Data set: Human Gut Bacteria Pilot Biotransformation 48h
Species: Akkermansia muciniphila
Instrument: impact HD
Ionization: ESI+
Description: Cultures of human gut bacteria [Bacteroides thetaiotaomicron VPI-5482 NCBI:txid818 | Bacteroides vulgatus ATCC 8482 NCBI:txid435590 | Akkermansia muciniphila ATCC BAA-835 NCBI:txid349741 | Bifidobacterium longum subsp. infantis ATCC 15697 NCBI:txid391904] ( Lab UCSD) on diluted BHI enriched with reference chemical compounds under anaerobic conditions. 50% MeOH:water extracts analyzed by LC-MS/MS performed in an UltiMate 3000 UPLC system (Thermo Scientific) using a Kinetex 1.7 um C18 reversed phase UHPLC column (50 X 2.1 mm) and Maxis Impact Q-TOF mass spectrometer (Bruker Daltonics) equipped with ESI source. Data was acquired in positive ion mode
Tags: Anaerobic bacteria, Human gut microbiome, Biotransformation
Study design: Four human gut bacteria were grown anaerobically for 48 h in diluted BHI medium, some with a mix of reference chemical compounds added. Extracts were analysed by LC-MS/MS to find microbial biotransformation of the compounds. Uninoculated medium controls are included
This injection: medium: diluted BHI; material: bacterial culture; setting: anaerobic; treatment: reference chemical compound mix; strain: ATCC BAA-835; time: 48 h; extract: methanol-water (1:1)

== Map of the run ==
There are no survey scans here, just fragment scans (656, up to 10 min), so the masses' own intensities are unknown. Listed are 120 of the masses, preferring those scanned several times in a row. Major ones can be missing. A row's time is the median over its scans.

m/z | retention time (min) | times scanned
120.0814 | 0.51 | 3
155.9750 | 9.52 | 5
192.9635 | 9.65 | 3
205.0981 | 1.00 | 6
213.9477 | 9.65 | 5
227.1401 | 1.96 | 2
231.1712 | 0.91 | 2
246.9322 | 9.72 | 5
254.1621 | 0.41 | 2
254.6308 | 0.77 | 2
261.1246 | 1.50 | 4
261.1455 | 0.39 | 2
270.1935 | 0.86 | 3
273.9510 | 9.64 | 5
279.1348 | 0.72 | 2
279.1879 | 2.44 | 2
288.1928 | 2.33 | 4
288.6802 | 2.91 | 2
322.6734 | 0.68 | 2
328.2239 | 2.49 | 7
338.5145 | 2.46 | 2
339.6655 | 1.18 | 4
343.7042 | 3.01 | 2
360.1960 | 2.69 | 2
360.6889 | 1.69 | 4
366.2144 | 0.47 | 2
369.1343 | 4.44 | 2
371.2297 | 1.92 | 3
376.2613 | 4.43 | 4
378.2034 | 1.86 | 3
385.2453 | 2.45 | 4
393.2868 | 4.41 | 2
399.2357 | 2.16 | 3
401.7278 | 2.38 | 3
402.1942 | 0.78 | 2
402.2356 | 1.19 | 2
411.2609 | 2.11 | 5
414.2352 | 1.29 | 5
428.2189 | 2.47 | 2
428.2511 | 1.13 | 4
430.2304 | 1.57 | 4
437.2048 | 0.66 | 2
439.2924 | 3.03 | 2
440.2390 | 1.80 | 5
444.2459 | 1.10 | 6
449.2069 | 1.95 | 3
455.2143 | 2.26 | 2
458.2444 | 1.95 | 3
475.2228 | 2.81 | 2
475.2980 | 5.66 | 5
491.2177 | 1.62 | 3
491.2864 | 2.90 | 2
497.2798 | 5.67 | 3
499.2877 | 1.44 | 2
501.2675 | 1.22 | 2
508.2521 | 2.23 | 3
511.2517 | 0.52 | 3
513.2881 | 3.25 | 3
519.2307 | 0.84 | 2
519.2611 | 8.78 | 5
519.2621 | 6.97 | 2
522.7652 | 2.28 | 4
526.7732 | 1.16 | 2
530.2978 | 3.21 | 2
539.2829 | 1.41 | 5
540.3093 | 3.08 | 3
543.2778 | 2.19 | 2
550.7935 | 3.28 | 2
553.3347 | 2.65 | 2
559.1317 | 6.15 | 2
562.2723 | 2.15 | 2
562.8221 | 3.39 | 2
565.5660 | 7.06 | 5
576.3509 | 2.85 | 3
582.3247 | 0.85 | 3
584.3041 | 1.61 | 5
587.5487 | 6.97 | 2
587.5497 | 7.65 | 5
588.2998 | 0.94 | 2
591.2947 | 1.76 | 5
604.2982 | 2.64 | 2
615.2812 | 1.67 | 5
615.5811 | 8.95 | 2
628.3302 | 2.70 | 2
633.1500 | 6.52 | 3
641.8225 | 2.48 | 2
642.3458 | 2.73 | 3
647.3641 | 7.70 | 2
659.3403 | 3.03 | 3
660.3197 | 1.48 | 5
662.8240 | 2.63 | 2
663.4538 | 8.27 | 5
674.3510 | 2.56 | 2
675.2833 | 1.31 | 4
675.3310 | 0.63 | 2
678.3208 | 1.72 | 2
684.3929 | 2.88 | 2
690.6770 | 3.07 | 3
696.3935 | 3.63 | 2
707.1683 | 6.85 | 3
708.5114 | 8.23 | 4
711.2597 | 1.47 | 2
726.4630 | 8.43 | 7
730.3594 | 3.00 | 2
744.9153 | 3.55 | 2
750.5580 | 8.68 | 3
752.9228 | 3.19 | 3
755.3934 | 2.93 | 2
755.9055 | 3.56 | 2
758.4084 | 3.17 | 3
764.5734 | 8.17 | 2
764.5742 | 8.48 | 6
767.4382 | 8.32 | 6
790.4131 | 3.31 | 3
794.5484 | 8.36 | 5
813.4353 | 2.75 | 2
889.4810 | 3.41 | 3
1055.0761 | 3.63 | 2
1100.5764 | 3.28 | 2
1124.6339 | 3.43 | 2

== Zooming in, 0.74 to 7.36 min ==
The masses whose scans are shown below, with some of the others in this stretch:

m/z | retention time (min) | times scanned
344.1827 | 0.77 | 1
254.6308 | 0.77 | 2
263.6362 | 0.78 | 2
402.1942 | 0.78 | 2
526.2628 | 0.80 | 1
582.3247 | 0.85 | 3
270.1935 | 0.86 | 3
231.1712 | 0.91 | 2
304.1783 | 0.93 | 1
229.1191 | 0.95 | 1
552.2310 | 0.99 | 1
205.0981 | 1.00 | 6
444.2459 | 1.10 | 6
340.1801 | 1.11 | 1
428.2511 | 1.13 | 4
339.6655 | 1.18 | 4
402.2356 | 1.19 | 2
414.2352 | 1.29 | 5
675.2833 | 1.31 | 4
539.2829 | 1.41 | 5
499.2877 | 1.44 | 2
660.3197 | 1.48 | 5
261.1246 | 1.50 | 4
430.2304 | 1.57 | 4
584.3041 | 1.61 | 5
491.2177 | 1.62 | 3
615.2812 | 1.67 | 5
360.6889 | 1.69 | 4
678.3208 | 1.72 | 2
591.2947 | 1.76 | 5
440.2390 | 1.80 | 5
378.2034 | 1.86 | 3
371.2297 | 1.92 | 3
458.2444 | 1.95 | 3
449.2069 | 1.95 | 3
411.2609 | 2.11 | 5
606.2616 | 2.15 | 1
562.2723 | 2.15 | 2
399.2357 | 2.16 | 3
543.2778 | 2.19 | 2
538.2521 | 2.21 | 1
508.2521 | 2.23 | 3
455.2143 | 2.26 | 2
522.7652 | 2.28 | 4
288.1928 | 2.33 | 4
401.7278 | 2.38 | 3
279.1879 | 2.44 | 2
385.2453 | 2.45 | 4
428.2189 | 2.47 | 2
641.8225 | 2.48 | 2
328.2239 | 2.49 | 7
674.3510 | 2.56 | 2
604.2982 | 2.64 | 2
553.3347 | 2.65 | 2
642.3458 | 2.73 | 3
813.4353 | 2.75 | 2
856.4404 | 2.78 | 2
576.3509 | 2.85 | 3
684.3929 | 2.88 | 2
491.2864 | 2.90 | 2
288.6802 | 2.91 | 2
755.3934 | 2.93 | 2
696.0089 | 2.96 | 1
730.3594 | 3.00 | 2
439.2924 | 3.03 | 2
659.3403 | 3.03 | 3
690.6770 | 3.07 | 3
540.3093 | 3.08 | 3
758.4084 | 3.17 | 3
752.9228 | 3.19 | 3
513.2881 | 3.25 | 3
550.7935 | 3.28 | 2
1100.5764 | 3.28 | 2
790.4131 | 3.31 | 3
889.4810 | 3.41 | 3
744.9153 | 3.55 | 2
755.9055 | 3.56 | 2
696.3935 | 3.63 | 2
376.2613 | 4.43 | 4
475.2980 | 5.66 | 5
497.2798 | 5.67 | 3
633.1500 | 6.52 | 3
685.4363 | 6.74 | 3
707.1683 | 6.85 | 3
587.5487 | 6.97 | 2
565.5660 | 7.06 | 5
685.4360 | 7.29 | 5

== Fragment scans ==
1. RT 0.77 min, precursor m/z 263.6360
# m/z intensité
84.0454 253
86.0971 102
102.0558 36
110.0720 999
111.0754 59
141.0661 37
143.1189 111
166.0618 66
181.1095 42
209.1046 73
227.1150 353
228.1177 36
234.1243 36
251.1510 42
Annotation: No formula scored well. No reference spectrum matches.

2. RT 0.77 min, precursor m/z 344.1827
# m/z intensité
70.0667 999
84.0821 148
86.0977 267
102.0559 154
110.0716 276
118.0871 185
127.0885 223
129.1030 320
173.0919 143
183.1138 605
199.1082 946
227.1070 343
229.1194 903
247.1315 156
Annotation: C15H26N3O6+; most likely C15H25N3O6 as [M+H]+. No structure assigned.
Peaks: 229.1194: C10H17N2O4+ loss of C5H9NO2 | 227.1070: C13H13N3O+• | 199.1082: C9H15N2O3+ loss of C6H11NO3 | 183.1138: C9H15N2O2+ loss of C6H11NO4 | 129.1030: C6H13N2O+ | 118.0871: C5H12NO2+ | 110.0716: C5H8N3+ | 102.0559: C4H8NO2+ | 86.0977: C5H12N+ | 84.0821: C5H10N+
Chance of each structure for C15H25N3O6 [M+H]+: 0.20 Pro-Glu-Val, CC(C)C(NC(=O)C(CCC(=O)O)NC(=O)C1CCCN1)C(=O)O | 0.80 none of these

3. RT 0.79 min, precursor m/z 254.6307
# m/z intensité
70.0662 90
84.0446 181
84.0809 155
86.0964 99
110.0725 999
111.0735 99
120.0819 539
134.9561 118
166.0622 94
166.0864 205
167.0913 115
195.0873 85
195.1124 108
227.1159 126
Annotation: No formula scored well. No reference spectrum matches.

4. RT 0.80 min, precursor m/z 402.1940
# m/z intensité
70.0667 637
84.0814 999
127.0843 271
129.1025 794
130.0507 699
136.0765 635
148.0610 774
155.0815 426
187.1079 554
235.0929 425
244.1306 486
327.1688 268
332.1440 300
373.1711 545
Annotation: Small ions: 136.0765 C8H10NO+, 130.0507 C5H8NO3+, 84.0814 C5H10N+. Possible markers: 136.0765 (tyrosine immonium), 84.0814 (lysine or pipecolate immonium). No formula scored well. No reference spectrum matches.

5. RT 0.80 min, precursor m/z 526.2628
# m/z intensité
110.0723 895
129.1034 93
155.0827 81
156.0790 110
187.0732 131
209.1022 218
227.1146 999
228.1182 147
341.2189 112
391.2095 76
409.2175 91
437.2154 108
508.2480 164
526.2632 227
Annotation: [M+H]+ of C22H35N7O8; a weak lead is CC(C)CC(NC(=O)CNC(=O)C(N)CCC(=O)O)C(=O)NC(Cc1cnc[nH]1)C(=O)NC(C)C(=O)O or something close to it.
Peaks: 526.2632: C22H36N7O8+ precursor | 437.2154: C19H29N6O6+ loss of C3H7NO2 | 209.1022: C8H17O6+ | 155.0827: C7H11N2O2+ | 129.1034: C6H13N2O+ | 110.0723: C5H8N3+
Chance of each structure for C22H35N7O8 [M+H]+: 0.24 CC(C)CC(NC(=O)CNC(=O)C(N)CCC(=O)O)C(=O)NC(Cc1cnc[nH]1)C(=O)NC(C)C(=O)O | 0.03 CCC(C)C(NC(=O)CNC(=O)C(N)CCC(=O)O)C(=O)NC(Cc1cnc[nH]1)C(=O)NC(C)C(=O)O (in silico) | 0.73 none of these

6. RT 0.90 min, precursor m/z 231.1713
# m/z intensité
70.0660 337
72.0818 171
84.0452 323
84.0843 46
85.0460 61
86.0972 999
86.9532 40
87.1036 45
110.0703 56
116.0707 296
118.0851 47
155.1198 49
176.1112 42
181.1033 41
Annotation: [M+H]+ of C11H22N2O3; a weak lead is H-Ile-Val-OH, CCC(C)C(N)C(=O)NC(C(=O)O)C(C)C or something close to it.
Peaks: 116.0707: C5H10NO2+ loss of C6H13NO | 86.0972: C5H12N+ loss of C6H11NO3 | 84.0452: C4H6NO+ loss of C7H17NO2 | 72.0818: C4H10N+ loss of C7H13NO3 | 70.0660: C4H8N+ loss of C7H15NO3
Chance of each structure for C11H22N2O3 [M+H]+: 0.11 H-Ile-Val-OH, CCC(C)C(N)C(=O)NC(C(=O)O)C(C)C | 0.09 Leucylvaline, CC(C)CC(N)C(=O)NC(C(=O)O)C(C)C | 0.80 none of these

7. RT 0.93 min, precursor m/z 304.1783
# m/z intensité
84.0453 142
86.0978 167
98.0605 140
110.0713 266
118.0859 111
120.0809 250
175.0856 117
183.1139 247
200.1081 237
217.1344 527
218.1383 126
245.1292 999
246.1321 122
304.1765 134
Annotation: [M+H]+ of C15H21N5O2; probably N=C(N)NCCCC1NC(=O)C(Cc2ccccc2)NC1=O or a near isomer.
Peaks: 304.1765: C15H22N5O2+ precursor | 245.1292: C14H17N2O2+ loss of CH5N3 | 217.1344: C13H17N2O+ loss of C2H5N3O | 200.1081: C13H14NO+ loss of C2H8N4O | 183.1139: C9H15N2O2+ loss of C6H7N3 | 175.0856: C8H9N5+• | 120.0809: C8H10N+ loss of C7H12N4O2 | 110.0713: C5H8N3+ loss of C10H14N2O2 | 98.0605: C5H8NO+ | 86.0978: C5H12N+ | 84.0453: C4H6NO+

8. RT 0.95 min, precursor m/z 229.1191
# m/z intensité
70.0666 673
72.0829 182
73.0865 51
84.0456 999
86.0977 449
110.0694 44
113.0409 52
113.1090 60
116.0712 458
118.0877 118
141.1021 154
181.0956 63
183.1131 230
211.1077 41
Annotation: Composition C10H17N2O4+; not identified further. This scan alone may not settle the call.
Peaks: 183.1131: C9H15N2O2+ loss of CH2O2 | 141.1021: C7H13N2O+ loss of C3H4O3 | 118.0877: C5H12NO2+ loss of C5H5NO2 | 116.0712: C5H10NO2+ loss of C5H7NO2 | 86.0977: C5H12N+ loss of C5H5NO4 | 84.0456: C4H6NO+ loss of C6H11NO3
Chance of each structure for C10H16N2O4 [M+H]+: 0.26 Pyroglutamylvaline, CC(C)C(NC(=O)C1CCC(=O)N1)C(=O)O | 0.07 3-(3,6-dioxo-5-propan-2-ylpiperazin-2-yl)propanoic acid, CC(C)C1NC(=O)C(CCC(=O)O)NC1=O | 0.67 none of these

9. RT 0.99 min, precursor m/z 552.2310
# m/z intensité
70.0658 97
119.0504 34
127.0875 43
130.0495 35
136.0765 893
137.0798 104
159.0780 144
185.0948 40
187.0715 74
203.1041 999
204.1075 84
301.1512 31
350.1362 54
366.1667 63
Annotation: [M+H]+ of C24H33N5O10; a weak lead is CC(NC(=O)C(N)CC(=O)O)C(=O)NC(Cc1ccc(O)cc1)C(=O)N1CCCC1C(=O)NC(CO)C(=O)O or something close to it. Class: Polypeptides.
Peaks: 366.1667: C17H24N3O6+ loss of C7H10N2O4 | 350.1362: C16H20N3O6+ | 203.1041: C8H15N2O4+ | 187.0715: C7H11N2O4+ | 159.0780: C6H11N2O3+ | 136.0765: C8H10NO+ | 127.0875: C6H11N2O+ | 70.0658: C4H8N+
Chance of each structure for C24H33N5O10 [M+H]+: 0.24 CC(NC(=O)C(N)CC(=O)O)C(=O)NC(Cc1ccc(O)cc1)C(=O)N1CCCC1C(=O)NC(CO)C(=O)O | 0.03 NCC(=O)NC(CCC(=O)O)C(=O)NC(Cc1ccc(O)cc1)C(=O)N1CCCC1C(=O)NC(CO)C(=O)O (in silico) | 0.73 none of these

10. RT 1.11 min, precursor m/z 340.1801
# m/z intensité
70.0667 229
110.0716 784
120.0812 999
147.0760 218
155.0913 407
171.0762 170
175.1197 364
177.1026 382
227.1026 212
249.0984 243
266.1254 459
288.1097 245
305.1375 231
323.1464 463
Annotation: Small ions: 120.0812 C8H10N+, 110.0716 C5H8N3+. Possible markers: 120.0812 (phenylalanine immonium), 110.0716 (histidine immonium). No formula scored well. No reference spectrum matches.

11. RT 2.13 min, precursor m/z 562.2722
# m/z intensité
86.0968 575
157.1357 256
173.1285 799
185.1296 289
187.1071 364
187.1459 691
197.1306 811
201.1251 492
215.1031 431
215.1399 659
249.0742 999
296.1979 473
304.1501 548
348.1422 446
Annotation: C23H40N5O11+; most likely C23H39N5O11 as [M+H]+. No structure assigned.
Peaks: 348.1422: C13H22N3O8+ | 296.1979: C15H26N3O3+ | 215.1399: C10H19N2O3+ | 215.1031: C9H15N2O4+ | 201.1251: C9H17N2O3+ | 187.1459: C9H19N2O2+ | 185.1296: C9H17N2O2+ | 173.1285: C8H17N2O2+ | 86.0968: C5H12N+

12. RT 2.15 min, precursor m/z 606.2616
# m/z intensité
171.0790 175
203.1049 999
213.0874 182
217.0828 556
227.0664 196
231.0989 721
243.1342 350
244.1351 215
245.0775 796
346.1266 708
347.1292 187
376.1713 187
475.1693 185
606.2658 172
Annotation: C24H40N5O13+; most likely C24H39N5O13 as [M+H]+. No structure assigned.
Peaks: 606.2658: C24H40N5O13+ precursor | 475.1693: C18H27N4O11+ loss of C6H13NO2 | 346.1266: C13H20N3O8+ | 245.0775: C9H13N2O6+ | 244.1351: C15H18NO2+ | 231.0989: C9H15N2O5+ | 217.0828: C8H13N2O5+ | 213.0874: C9H13N2O4+ | 171.0790: C10H9N3+•
Chance of each structure for C24H39N5O13 [M+H]+: 0.06 CCC(C)C(NC(=O)C(CCC(=O)O)NC(=O)C(CC(=O)O)NC(=O)C(CCC(=O)O)NC(=O)C(N)C(C)O)C(=O)O (in silico) | 0.04 CC(C)CC(NC(=O)C(CCC(=O)O)NC(=O)C(CC(=O)O)NC(=O)C(CCC(=O)O)NC(=O)C(N)C(C)O)C(=O)O (in silico) | 0.90 none of these

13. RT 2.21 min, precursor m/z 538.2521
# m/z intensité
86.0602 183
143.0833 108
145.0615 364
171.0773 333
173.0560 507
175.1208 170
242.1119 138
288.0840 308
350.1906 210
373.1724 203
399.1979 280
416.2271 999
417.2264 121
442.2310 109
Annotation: Small ions: 173.0560 C6H9N2O4+, 171.0773 C7H11N2O3+, 145.0615 C5H9N2O3+, 86.0602 C4H8NO+. No formula scored well. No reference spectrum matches.

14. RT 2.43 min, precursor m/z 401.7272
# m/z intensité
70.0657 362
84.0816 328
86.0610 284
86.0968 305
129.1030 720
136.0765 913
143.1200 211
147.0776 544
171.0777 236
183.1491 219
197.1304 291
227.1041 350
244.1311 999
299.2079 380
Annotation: Small ions: 171.0777 C7H11N2O3+, 147.0776 C5H11N2O3+, 136.0765 C8H10NO+, 129.1030 C6H13N2O+, 86.0968 C5H12N+, 86.0610 C4H8NO+, 84.0816 C5H10N+, 70.0657 C4H8N+. Possible markers: 136.0765 (tyrosine immonium), 86.0968 (leucine or isoleucine immonium), 84.0816 (lysine or pipecolate immonium). No formula scored well. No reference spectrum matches.

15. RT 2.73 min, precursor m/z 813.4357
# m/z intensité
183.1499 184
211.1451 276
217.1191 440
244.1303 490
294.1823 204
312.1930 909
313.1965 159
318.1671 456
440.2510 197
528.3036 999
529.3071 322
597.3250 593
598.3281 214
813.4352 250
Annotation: C36H61N8O13+; most likely C36H60N8O13 as [M+H]+. No structure assigned.
Peaks: 813.4352: C36H61N8O13+ precursor | 318.1671: C13H24N3O6+ | 312.1930: C15H26N3O4+ | 294.1823: C15H24N3O3+ | 244.1303: C10H18N3O4+ | 217.1191: C9H17N2O4+ | 211.1451: C11H19N2O2+ | 183.1499: C10H19N2O+

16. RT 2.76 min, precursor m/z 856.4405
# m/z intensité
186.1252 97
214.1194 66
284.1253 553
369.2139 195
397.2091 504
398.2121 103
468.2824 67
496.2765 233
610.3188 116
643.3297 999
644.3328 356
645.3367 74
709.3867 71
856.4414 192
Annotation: C37H62N9O14+; most likely C37H61N9O14 as [M+H]+. No structure assigned.
Peaks: 856.4414: C37H62N9O14+ precursor | 643.3297: C23H47N8O13+ | 284.1253: C12H18N3O5+ | 214.1194: C9H16N3O3+ | 186.1252: C8H16N3O2+
Chance of each structure for C37H61N9O14 [M+H]+: 0.07 CCC(C)C(NC(=O)C(CCC(=O)O)NC(=O)CNC(=O)C1CCCN1C(=O)C(NC(=O)C(N)CC(N)=O)C(C)C)C(=O)NC(C(=O)NC(CCC(=O)O)C(=O)O)C(C)C (in silico) | 0.04 CC(C)CC(NC(=O)C(CCC(=O)O)NC(=O)CNC(=O)C1CCCN1C(=O)C(NC(=O)C(N)CC(N)=O)C(C)C)C(=O)NC(C(=O)NC(CCC(=O)O)C(=O)O)C(C)C (in silico) | 0.89 none of these

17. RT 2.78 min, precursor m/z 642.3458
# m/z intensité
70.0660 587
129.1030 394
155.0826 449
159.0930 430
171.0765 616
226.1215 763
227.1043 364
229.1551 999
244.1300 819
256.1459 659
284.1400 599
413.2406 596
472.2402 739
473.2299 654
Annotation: Ion formula probably C28H48N7O10+. This scan alone may not settle the call.
Peaks: 473.2299: C25H33N2O7+ | 472.2402: C15H34N7O10+ loss of C13H14 | 284.1400: C16H18N3O2+ | 256.1459: C15H18N3O+ | 244.1300: C10H18N3O4+ | 229.1551: C11H21N2O3+ | 171.0765: C7H11N2O3+ | 159.0930: C10H11N2+ | 155.0826: C7H11N2O2+ | 129.1030: C6H13N2O+ | 70.0660: C4H8N+

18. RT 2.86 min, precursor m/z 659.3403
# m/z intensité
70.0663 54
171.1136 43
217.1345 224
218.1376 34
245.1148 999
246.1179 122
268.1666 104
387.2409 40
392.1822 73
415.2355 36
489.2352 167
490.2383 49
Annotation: [M+H]+ of C32H46N6O9; probably CC(NC(=O)C(N)C(C)C)C(=O)N1CCCC1C(=O)NC(Cc1ccccc1)C(=O)N1CCCC1C(=O)NC(CCC(=O)O)C(=O)O or a near isomer.
Peaks: 489.2352: C24H33N4O7+ loss of C8H14N2O2 | 268.1666: C13H22N3O3+ | 217.1345: C13H17N2O+ | 171.1136: C8H15N2O2+ | 70.0663: C4H8N+

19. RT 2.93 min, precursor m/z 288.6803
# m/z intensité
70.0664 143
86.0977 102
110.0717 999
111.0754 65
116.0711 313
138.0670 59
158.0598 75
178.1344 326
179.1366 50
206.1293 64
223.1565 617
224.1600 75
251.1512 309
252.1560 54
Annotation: No formula scored well. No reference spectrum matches.

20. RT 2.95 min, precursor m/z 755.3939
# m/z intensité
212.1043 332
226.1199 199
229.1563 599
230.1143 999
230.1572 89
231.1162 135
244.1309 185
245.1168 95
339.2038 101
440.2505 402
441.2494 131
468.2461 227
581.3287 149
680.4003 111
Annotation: Ion formula probably C33H55N8O12+. This scan alone may not settle the call.
Peaks: 680.4003: C32H54N7O9+ loss of CHNO3 | 230.1143: C9H16N3O4+ | 229.1563: C11H21N2O3+ | 226.1199: C10H16N3O3+ | 212.1043: C9H14N3O3+

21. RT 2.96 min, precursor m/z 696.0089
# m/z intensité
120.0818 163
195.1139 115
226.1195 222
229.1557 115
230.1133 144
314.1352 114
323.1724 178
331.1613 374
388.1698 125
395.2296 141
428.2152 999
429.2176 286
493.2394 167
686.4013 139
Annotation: Small ions: 120.0818 C8H10N+. Possible markers: 120.0818 (phenylalanine immonium). No formula scored well. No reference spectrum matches.

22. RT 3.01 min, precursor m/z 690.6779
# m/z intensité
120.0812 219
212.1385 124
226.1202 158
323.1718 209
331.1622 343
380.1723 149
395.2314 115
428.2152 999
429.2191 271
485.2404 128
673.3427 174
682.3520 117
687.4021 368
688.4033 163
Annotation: Small ions: 120.0812 C8H10N+. Possible markers: 120.0812 (phenylalanine immonium). No formula scored well. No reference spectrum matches.

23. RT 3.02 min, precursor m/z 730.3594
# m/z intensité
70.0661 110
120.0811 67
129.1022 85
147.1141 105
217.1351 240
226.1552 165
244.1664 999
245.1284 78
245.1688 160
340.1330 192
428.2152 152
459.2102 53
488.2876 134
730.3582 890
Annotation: Small ions: 120.0811 C8H10N+, 70.0661 C4H8N+. No formula scored well. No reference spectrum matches.

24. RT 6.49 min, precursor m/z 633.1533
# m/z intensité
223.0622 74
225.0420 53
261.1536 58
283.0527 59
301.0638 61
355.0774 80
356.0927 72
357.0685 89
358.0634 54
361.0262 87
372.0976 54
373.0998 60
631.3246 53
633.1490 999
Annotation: Likely siloxane background ion. This scan alone may not settle the call.

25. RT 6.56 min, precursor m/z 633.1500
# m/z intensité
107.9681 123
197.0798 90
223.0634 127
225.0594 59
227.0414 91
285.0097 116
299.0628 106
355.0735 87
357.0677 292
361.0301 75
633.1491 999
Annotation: Likely siloxane background ion.

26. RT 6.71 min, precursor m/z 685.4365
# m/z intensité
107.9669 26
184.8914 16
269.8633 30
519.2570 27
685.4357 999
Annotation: Ion formula probably C42H63NaO4P+. Another ion of the same compound would help confirm this.

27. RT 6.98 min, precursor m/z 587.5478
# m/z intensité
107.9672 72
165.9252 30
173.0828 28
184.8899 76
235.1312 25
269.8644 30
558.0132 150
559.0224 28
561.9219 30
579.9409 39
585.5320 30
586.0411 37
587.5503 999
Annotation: Likely inorganic or metal-containing ion. This scan alone may not settle the call.

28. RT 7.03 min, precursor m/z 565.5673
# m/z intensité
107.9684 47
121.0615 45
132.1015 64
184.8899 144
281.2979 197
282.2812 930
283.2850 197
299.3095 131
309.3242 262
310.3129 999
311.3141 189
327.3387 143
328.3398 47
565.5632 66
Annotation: Ion formula probably C36H73N2O2+. This spectrum alone may not be enough to confirm it.
Peaks: 565.5632: C36H73N2O2+ precursor | 327.3387: C20H43N2O+ | 310.3129: C20H40NO+ | 282.2812: C18H36NO+
Chance of each structure for C36H72N2O2 [M+H]+: 0.10 N-[2-(hexadecanoylamino)ethyl]octadecanamide, CCCCCCCCCCCCCCCCCC(=O)NCCNC(=O)CCCCCCCCCCCCCCC | 0.04 CCCCCCCCCCCCCCCC(=O)NCCN(CC)C(=O)CCCCCCCCCCCCCCC (in silico) | 0.86 none of these

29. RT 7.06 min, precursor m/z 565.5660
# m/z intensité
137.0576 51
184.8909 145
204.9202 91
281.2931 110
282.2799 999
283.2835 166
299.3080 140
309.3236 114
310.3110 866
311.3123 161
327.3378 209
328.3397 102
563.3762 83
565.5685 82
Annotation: Ion formula probably C36H73N2O2+. This spectrum alone may not be enough to confirm it.
Peaks: 565.5685: C36H73N2O2+ precursor | 327.3378: C20H43N2O+ | 310.3110: C20H40NO+ | 299.3080: C18H39N2O+ | 282.2799: C18H36NO+
Chance of each structure for C36H72N2O2 [M+H]+: 0.10 N-[2-(hexadecanoylamino)ethyl]octadecanamide, CCCCCCCCCCCCCCCCCC(=O)NCCNC(=O)CCCCCCCCCCCCCCC | 0.04 CCCCCCCCCCCCCCCC(=O)NCCN(CC)C(=O)CCCCCCCCCCCCCCC (in silico) | 0.86 none of these

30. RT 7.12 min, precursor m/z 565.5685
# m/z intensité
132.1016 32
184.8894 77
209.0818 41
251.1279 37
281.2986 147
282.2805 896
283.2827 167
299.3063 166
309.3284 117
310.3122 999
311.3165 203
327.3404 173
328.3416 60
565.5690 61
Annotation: Ion formula probably C36H73N2O2+. This spectrum alone may not be enough to confirm it.
Peaks: 565.5690: C36H73N2O2+ precursor | 310.3122: C20H40NO+ | 309.3284: C20H41N2+ | 299.3063: C18H39N2O+ | 282.2805: C18H36NO+
Chance of each structure for C36H72N2O2 [M+H]+: 0.11 N-[2-(hexadecanoylamino)ethyl]octadecanamide, CCCCCCCCCCCCCCCCCC(=O)NCCNC(=O)CCCCCCCCCCCCCCC | 0.05 CCCCCCCCCCCCCCCC(=O)NCCN(CC)C(=O)CCCCCCCCCCCCCCC (in silico) | 0.84 none of these

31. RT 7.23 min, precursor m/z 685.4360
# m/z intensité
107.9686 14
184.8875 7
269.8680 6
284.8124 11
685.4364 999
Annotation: Likely siloxane background ion. This scan alone may not settle the call.

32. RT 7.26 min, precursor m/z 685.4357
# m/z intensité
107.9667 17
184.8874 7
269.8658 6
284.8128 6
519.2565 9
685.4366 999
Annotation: Likely siloxane background ion. This scan alone may not settle the call.

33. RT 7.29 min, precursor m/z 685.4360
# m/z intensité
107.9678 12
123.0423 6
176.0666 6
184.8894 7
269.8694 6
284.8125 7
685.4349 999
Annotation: Likely siloxane background ion. This scan alone may not settle the call.

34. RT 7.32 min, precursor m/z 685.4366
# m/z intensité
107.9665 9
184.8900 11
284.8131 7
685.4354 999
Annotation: Likely siloxane background ion. This scan alone may not settle the call.

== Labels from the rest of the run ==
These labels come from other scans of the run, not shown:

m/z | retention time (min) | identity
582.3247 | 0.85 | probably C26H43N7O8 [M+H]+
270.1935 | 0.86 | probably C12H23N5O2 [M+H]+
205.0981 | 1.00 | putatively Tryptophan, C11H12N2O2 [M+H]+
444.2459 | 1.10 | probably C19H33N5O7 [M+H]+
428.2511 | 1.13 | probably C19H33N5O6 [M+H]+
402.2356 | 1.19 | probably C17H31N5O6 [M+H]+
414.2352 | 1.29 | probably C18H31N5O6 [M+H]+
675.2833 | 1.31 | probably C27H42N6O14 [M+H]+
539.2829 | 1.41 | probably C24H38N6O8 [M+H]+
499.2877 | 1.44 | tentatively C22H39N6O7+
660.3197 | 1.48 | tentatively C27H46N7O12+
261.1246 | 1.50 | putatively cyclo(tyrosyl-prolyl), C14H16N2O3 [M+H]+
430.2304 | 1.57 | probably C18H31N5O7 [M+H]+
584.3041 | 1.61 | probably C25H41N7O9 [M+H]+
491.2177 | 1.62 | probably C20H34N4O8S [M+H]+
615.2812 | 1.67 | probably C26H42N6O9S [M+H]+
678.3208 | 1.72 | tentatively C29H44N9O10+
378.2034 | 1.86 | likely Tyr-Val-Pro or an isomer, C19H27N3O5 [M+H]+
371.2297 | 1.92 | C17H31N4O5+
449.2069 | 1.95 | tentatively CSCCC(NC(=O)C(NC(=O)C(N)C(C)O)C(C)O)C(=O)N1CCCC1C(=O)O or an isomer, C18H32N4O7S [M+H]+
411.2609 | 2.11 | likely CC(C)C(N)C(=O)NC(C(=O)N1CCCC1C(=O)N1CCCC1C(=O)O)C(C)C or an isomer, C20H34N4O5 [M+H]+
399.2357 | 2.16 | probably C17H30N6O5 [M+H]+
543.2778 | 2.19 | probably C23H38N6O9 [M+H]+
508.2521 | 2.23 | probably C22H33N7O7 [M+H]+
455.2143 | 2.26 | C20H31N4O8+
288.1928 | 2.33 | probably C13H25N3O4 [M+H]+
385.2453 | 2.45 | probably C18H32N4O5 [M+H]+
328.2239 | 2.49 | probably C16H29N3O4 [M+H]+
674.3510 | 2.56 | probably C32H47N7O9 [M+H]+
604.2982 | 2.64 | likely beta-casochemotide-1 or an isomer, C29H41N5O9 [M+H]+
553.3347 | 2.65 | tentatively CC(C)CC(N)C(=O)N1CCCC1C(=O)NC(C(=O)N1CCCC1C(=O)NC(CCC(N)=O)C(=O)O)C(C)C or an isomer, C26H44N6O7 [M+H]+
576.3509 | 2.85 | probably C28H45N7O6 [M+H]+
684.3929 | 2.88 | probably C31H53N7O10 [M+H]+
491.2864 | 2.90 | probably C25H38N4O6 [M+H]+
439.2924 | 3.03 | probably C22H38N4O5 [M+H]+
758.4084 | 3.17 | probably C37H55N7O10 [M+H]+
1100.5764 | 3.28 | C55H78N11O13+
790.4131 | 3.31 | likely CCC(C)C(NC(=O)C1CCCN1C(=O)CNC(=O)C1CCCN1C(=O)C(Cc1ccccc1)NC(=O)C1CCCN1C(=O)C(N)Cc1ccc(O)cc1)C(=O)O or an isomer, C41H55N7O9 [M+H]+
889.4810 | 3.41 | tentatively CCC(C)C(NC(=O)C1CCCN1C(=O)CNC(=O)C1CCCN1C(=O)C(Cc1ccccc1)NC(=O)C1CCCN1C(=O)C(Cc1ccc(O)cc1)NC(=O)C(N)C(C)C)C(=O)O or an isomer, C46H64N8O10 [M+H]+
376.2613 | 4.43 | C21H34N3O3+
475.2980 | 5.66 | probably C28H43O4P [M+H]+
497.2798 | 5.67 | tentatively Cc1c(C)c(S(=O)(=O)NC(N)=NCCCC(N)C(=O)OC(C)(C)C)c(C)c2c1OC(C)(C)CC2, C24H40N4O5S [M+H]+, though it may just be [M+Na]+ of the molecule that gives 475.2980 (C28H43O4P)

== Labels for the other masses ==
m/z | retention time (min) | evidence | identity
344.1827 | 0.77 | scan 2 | probably C15H25N3O6 [M+H]+
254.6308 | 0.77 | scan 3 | unlabelled
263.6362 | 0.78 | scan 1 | unlabelled
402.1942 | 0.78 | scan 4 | unlabelled
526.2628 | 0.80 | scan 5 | tentatively CC(C)CC(NC(=O)CNC(=O)C(N)CCC(=O)O)C(=O)NC(Cc1cnc[nH]1)C(=O)NC(C)C(=O)O or an isomer, C22H35N7O8 [M+H]+
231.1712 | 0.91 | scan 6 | tentatively H-Ile-Val-OH or an isomer, C11H22N2O3 [M+H]+
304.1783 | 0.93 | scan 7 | likely N=C(N)NCCCC1NC(=O)C(Cc2ccccc2)NC1=O or an isomer, C15H21N5O2 [M+H]+
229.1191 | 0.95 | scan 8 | probably C10H17N2O4+
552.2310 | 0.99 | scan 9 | tentatively CC(NC(=O)C(N)CC(=O)O)C(=O)NC(Cc1ccc(O)cc1)C(=O)N1CCCC1C(=O)NC(CO)C(=O)O or an isomer, C24H33N5O10 [M+H]+
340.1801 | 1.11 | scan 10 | unlabelled
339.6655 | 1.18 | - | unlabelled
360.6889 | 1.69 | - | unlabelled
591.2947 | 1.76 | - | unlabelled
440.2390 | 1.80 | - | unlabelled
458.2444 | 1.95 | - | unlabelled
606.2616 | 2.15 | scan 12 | probably C24H39N5O13 [M+H]+
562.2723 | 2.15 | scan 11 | probably C23H39N5O11 [M+H]+
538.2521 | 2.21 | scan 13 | unlabelled
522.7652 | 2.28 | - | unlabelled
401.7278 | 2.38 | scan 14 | unlabelled
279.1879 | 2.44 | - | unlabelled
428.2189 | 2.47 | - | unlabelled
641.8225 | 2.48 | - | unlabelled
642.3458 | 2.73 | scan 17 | tentatively C28H48N7O10+
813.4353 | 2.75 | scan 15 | probably C36H60N8O13 [M+H]+
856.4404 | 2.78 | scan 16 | probably C37H61N9O14 [M+H]+
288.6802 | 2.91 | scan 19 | unlabelled
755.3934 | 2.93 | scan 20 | tentatively C33H55N8O12+
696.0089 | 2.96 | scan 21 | unlabelled
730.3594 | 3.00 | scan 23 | unlabelled
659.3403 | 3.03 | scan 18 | likely CC(NC(=O)C(N)C(C)C)C(=O)N1CCCC1C(=O)NC(Cc1ccccc1)C(=O)N1CCCC1C(=O)NC(CCC(=O)O)C(=O)O or an isomer, C32H46N6O9 [M+H]+
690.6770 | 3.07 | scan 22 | unlabelled
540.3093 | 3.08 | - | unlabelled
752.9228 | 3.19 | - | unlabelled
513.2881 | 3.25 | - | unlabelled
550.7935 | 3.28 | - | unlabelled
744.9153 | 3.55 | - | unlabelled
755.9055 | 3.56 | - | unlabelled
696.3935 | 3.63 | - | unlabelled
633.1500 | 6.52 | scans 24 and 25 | probably a siloxane background ion
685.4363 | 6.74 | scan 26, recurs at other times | tentatively C42H63NaO4P+ (perhaps background, or a peak's tail)
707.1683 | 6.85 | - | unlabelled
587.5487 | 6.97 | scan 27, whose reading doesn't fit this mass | unlabelled
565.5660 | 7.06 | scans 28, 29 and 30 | tentatively C36H73N2O2+
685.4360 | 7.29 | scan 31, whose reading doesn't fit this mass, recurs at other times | unlabelled (perhaps background, or a peak's tail)